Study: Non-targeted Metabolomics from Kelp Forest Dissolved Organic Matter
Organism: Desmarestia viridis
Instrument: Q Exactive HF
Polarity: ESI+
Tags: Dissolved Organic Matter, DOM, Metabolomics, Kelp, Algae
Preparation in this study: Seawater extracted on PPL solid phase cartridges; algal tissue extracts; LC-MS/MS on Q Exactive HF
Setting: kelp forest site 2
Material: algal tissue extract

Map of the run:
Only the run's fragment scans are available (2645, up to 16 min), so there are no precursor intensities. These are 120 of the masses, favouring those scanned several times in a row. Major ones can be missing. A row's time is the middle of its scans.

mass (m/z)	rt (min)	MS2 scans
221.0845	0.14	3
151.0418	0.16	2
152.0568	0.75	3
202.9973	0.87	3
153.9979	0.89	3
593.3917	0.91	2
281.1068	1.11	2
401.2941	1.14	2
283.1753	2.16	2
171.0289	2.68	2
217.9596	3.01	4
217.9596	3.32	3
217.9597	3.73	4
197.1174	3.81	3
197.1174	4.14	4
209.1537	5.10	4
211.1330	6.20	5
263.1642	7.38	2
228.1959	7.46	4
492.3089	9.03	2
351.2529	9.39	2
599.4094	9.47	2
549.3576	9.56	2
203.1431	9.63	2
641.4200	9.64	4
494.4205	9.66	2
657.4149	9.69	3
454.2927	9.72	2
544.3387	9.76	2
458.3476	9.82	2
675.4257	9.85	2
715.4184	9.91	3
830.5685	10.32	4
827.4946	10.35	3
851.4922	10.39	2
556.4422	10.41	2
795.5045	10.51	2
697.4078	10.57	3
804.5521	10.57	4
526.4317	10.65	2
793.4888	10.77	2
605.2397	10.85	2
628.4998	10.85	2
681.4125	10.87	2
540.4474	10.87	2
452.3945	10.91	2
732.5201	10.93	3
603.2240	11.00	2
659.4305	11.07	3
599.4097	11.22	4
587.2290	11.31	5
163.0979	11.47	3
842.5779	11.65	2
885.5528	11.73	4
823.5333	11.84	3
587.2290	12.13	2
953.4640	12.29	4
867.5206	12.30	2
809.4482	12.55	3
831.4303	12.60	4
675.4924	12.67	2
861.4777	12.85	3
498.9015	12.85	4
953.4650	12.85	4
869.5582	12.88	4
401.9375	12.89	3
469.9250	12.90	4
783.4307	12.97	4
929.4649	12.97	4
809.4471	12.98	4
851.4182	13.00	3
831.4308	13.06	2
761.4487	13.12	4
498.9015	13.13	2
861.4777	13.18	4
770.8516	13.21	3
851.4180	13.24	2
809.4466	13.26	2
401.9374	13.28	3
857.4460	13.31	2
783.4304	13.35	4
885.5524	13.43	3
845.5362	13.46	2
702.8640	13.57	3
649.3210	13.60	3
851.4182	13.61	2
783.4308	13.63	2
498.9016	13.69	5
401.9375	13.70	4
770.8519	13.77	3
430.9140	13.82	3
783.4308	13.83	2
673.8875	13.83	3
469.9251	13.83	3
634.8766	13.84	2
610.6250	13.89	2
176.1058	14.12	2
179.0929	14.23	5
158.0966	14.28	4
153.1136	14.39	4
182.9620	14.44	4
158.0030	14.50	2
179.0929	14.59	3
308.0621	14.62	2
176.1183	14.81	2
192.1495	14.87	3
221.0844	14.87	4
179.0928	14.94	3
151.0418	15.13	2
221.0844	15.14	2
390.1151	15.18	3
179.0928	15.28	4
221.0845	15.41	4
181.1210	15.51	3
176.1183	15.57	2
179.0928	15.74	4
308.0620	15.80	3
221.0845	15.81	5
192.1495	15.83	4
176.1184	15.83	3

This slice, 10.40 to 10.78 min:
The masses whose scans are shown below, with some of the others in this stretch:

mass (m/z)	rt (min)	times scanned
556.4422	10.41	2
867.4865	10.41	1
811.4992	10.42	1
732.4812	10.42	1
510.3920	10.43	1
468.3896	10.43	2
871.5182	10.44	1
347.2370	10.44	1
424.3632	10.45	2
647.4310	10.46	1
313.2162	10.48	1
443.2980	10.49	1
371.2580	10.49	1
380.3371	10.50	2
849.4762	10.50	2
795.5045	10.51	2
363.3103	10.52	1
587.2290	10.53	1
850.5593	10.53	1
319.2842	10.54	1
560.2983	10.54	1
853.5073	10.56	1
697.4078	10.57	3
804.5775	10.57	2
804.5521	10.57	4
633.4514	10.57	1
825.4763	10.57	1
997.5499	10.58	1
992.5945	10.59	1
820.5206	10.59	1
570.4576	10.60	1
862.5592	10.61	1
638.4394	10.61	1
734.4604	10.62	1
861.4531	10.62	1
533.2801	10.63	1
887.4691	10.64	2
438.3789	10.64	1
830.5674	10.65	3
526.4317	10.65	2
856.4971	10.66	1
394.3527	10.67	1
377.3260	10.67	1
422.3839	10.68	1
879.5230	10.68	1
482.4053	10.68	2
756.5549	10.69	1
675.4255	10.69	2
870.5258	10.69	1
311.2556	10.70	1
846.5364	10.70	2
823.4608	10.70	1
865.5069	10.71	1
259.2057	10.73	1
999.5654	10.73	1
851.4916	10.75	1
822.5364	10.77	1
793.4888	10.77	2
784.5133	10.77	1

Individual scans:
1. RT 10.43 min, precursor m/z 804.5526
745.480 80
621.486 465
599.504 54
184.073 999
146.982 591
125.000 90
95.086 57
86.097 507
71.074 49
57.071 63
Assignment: Peaks explained: 745.480 C41H71NaO8P+, 146.982 C2H5NaO4P+, 86.097 C5H12N+, 57.071 C4H9+. Best ion formula, uncertain: C44H80NNaO8P+. (p = 0.88) Likely class: Glycerophospholipids.

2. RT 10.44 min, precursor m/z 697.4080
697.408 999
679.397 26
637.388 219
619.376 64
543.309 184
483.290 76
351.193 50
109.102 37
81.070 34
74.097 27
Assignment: Precursor loses C2H4O2 to 637.388. Best ion formula, uncertain: C42H58NaO7+. Another ion of the same compound would help confirm this. (p = 0.73)

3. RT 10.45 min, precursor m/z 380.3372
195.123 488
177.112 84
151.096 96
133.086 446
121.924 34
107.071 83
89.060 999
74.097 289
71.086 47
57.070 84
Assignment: Fragment formulas: 195.123 C8H19O5+, 151.096 C6H15O4+, 57.070 C4H9+. Ion formula C20H46NO5+; adduct and structure open. (p = 0.99)

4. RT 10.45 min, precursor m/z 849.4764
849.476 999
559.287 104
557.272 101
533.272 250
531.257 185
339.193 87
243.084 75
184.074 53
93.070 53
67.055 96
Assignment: Small ions: 93.070 C7H9+, 67.055 C5H7+.

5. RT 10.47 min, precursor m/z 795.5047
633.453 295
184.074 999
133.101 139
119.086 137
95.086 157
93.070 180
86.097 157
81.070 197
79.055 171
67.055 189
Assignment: Precursor loses C6H10O5 to 633.453. Small ions: 95.086 C7H11+, 93.070 C7H9+, 81.070 C6H9+, 79.055 C6H7+, 67.055 C5H7+.

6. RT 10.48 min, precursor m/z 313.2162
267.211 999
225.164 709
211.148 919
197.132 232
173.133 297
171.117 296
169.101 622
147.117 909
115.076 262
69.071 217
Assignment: Ion formula C21H29O2+; adduct and structure open. (p = 1.00) Likely class: Prenol lipids.

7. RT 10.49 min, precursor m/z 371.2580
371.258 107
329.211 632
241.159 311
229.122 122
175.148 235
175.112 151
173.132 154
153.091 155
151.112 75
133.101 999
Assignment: Ion formula C24H35O3+; adduct and structure open. (p = 0.95)

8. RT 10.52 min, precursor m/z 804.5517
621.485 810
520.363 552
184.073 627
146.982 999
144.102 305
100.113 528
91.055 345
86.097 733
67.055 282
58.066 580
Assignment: Likely formula C44H80NO8P ([M+Na]+, ion C44H80NNaO8P+). (p = 0.92) Likely class: Glycerophospholipids.

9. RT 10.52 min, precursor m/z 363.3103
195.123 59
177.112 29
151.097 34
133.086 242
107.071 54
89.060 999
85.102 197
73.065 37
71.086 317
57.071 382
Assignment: 3,6,9,12-Tetraoxatetracosan-1-ol, C20H42O5, [M+H]+, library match (level 2). SMILES CCCCCCCCCCCCOCCOCCOCCOCCO The spectrum does not place double bonds or branches.

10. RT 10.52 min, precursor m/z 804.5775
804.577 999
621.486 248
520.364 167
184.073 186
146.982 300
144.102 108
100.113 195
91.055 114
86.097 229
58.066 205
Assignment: Lipid: DGTS 40:10 (C50H77NO7, [M+H]+).

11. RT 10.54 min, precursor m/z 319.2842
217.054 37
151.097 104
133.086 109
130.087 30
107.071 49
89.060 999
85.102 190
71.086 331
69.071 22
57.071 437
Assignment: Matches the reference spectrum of Triethylene Glycol Monododecyl Ether. Formula C18H38O4, ion [M+H]+, structure CCCCCCCCCCCCOCCOCCOCCO. Chain, branch and double-bond positions are not determined.

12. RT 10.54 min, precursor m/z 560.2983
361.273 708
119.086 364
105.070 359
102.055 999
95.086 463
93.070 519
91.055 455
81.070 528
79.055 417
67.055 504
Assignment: Peaks explained: 102.055 C4H8NO2+, 93.070 C7H9+, 81.070 C6H9+, 67.055 C5H7+. Likely formula C27H46NO9P ([M+H]+, ion C27H47NO9P+). (p = 0.93)

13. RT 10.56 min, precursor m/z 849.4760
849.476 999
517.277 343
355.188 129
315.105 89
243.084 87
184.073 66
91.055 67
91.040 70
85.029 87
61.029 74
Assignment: Small ions: 91.055 C7H7+, 91.040 C3H7O3+, 85.029 C4H5O2+, 61.029 C2H5O2+.

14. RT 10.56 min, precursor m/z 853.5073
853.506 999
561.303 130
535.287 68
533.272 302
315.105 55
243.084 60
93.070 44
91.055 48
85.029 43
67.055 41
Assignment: Small ions: 93.070 C7H9+, 91.055 C7H7+, 85.029 C4H5O2+, 67.055 C5H7+.

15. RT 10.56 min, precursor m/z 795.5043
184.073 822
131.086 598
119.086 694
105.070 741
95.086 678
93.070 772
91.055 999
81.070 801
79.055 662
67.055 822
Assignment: Small ions: 105.070 C8H9+, 93.070 C7H9+, 91.055 C7H7+, 81.070 C6H9+, 67.055 C5H7+.

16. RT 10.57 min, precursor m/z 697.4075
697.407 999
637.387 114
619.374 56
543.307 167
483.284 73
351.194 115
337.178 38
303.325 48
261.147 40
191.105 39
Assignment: No confident match or formula.

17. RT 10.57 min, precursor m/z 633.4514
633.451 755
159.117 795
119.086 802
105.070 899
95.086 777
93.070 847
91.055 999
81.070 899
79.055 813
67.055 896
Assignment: Small ions: 105.070 C8H9+, 93.070 C7H9+, 91.055 C7H7+, 81.070 C6H9+, 67.055 C5H7+. Tentative formulas, best first: C41H61O5+ 0.77. Top candidate: [M+H]+ of C41H60O5.

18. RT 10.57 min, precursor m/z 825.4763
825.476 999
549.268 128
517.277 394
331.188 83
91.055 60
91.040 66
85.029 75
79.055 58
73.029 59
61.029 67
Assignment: Small ions: 91.055 C7H7+, 91.040 C3H7O3+, 85.029 C4H5O2+, 73.029 C3H5O2+, 61.029 C2H5O2+.

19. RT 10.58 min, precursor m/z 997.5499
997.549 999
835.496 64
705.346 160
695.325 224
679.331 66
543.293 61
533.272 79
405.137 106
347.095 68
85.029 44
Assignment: Small ions: 85.029 C4H5O2+.

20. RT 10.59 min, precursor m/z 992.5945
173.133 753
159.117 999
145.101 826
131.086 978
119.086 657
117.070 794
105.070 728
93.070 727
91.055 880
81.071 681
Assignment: Best ion formula, uncertain: C53H86NO16+. (p = 0.58)

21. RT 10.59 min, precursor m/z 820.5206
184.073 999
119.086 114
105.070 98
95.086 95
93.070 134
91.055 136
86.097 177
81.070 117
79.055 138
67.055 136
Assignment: Small ions: 93.070 C7H9+, 91.055 C7H7+, 86.097 C5H12N+, 79.055 C6H7+, 67.055 C5H7+.

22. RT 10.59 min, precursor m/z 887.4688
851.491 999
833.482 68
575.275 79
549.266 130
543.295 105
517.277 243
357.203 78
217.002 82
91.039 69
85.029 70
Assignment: Small ions: 91.039 C3H7O3+, 85.029 C4H5O2+.

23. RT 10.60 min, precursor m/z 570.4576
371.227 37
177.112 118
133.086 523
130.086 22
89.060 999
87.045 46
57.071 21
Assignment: Assigned product ions: 177.112 C8H17O4+, 133.086 C6H13O3+, 89.060 C4H9O2+, 87.045 C4H7O2+. Likely formula C29H60O9 ([M+NH4]+, ion C29H64NO9+). (p = 0.96). Likely class: Organooxygen compounds.
Possible structures for C29H60O9 [M+NH4]+ (probability): CCCCCCCCCCCC(C)OCCOCCOCCOCCOCCOCCOCCOCCO, p=0.26 | CCCCCCCCCCCCCOCCOCCOCCOCCOCCOCCOCCOCCO, p=0.14 | CCCCCCCCCCC(CC)OCCOCCOCCOCCOCCOCCOCCOCCO (in silico), p=0.04 | CCCCCCC(CCCCCC)OCCOCCOCCOCCOCCOCCOCCOCCO (in silico), p=0.03 | other, p=0.53

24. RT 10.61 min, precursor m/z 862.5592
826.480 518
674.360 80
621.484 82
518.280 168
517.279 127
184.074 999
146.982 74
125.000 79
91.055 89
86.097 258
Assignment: Best ion formula, uncertain: C48H81NO10P+. (p = 0.64) Likely class: Glycerophospholipids.

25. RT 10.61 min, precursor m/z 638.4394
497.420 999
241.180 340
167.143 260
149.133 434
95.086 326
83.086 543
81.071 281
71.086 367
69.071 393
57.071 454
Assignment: Ion formula C32H65NO9P+; adduct and structure open. (p = 0.99) Likely class: Glycerophospholipids.

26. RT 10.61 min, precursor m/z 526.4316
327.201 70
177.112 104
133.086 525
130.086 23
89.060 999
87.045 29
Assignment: Likely formula C27H56O8 ([M+NH4]+, ion C27H60NO8+). (p = 0.99). Likely class: Organooxygen compounds.
Possible structures for C27H56O8 [M+NH4]+ (probability): CCCCCCCCCCCCCOCCOCCOCCOCCOCCOCCOCCO, p=0.19 | CCCCCCCCCCCC(C)OCCOCCOCCOCCOCCOCCOCCO (in silico), p=0.10 | other, p=0.71

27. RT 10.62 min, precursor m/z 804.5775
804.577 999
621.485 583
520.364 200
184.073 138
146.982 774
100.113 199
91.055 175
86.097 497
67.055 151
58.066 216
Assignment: Best ion formula, uncertain: C50H78NO7+. This spectrum alone may not be enough to confirm it. (p = 0.65)

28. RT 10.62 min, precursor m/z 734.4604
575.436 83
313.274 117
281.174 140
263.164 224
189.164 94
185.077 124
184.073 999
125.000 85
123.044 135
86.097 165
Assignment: Small ions: 123.044 C7H7O2+, 86.097 C5H12N+.

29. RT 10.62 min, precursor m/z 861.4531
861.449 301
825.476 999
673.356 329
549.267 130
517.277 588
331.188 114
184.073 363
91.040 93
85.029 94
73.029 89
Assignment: Small ions: 91.040 C3H7O3+, 85.029 C4H5O2+, 73.029 C3H5O2+.

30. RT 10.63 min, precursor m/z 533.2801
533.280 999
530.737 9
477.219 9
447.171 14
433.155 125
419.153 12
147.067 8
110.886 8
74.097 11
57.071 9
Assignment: Likely formula C35H36N2O3 ([M+H]+, ion C35H37N2O3+). (p = 0.91)

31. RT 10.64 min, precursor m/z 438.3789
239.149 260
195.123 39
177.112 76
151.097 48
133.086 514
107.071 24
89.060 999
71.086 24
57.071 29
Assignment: Likely formula C23H48O6 ([M+NH4]+, ion C23H52NO6+). (p = 0.89). Likely class: Organooxygen compounds.
Possible structures for C23H48O6 [M+NH4]+ (probability): 2-[2-[2-[2-(2-tridecoxyethoxy)ethoxy]ethoxy]ethoxy]ethanol, CCCCCCCCCCCCCOCCOCCOCCOCCOCCO, p=0.20 | CCCCCCCCCCCC(C)OCCOCCOCCOCCOCCO (in silico), p=0.11 | other, p=0.69

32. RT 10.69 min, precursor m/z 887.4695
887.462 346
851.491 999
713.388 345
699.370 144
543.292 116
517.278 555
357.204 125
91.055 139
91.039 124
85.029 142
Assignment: Small ions: 91.055 C7H7+, 91.039 C3H7O3+, 85.029 C4H5O2+.

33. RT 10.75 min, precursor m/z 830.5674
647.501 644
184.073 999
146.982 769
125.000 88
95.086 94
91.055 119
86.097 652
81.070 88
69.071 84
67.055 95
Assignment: Assigned product ions: 647.501 C34H73NaO7P+, 146.982 C2H5NaO4P+, 86.097 C5H12N+. Ion formula C46H82NNaO8P+; adduct and structure open. (p = 0.92) Likely class: Glycerophospholipids.

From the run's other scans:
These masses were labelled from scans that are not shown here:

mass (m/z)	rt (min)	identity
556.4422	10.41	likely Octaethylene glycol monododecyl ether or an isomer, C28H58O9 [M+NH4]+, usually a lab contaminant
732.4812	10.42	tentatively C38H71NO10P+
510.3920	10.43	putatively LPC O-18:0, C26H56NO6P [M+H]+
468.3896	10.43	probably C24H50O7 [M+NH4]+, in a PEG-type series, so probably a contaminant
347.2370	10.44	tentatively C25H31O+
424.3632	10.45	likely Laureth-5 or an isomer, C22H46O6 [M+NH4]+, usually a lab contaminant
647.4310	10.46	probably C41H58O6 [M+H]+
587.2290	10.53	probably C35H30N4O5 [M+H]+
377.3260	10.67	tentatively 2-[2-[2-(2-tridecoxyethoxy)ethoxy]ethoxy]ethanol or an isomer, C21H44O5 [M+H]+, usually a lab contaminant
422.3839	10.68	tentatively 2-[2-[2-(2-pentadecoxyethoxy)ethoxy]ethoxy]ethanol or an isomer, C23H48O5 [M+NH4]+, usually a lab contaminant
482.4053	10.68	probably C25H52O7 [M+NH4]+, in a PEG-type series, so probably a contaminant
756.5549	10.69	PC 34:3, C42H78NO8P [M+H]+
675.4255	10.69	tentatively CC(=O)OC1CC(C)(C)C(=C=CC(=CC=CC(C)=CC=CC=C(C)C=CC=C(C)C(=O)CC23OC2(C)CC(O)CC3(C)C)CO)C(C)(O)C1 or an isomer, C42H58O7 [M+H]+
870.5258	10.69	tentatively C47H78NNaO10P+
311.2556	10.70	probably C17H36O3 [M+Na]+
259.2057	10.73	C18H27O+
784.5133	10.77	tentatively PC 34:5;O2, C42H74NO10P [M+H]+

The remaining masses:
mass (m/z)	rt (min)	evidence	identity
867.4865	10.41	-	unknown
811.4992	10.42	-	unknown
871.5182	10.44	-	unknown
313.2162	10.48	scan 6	C21H29O2+
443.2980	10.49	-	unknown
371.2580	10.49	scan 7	C24H35O3+
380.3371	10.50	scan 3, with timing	probably [M+NH4]+ of the molecule that gives 363.3103 (putatively 3,6,9,12-Tetraoxatetracosan-1-ol or an isomer), usually a lab contaminant
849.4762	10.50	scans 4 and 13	unknown
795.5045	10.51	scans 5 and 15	unknown
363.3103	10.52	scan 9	putatively 3,6,9,12-Tetraoxatetracosan-1-ol or an isomer, C20H42O5 [M+H]+, usually a lab contaminant
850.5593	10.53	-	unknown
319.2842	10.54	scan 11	putatively Triethylene Glycol Monododecyl Ether or an isomer, C18H38O4 [M+H]+, usually a lab contaminant
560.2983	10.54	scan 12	probably C27H46NO9P [M+H]+
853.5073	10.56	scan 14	unknown
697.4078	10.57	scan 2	tentatively C42H58NaO7+
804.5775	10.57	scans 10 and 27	DGTS 40:10, C50H77NO7 [M+H]+
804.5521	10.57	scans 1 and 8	probably C44H80NO8P [M+Na]+
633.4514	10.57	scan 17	unknown
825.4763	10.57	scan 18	unknown
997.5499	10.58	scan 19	unknown
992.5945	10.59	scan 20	tentatively C53H86NO16+
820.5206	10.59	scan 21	unknown
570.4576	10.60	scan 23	probably C29H60O9 [M+NH4]+, in a PEG-type series, so probably a contaminant
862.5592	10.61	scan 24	tentatively C48H81NO10P+
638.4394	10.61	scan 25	C32H65NO9P+
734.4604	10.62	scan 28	unknown
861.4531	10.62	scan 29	unknown
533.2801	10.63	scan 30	probably C35H36N2O3 [M+H]+
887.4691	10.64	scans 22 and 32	unknown
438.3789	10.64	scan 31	probably C23H48O6 [M+NH4]+, in a PEG-type series, so probably a contaminant
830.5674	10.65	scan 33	C46H82NNaO8P+
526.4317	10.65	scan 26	probably C27H56O8 [M+NH4]+, in a PEG-type series, so probably a contaminant
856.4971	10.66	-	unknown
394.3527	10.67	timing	probably [M+NH4]+ of the molecule that gives 377.3260 (C21H44O5), usually a lab contaminant
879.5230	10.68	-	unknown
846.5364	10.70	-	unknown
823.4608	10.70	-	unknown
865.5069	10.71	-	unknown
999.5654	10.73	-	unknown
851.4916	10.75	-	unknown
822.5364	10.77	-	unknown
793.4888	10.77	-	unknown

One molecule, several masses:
- At 10.52 min, 2 masses probably come from one molecule, putatively 3,6,9,12-Tetraoxatetracosan-1-ol or an isomer (C20H42O5), usually a lab contaminant: 363.3103 [M+H]+ and 380.3371 [M+NH4]+.
- At 10.67 min, 2 masses probably come from one molecule, tentatively 2-[2-[2-(2-tridecoxyethoxy)ethoxy]ethoxy]ethanol or an isomer (C21H44O5), usually a lab contaminant: 377.3260 [M+H]+ and 394.3527 [M+NH4]+.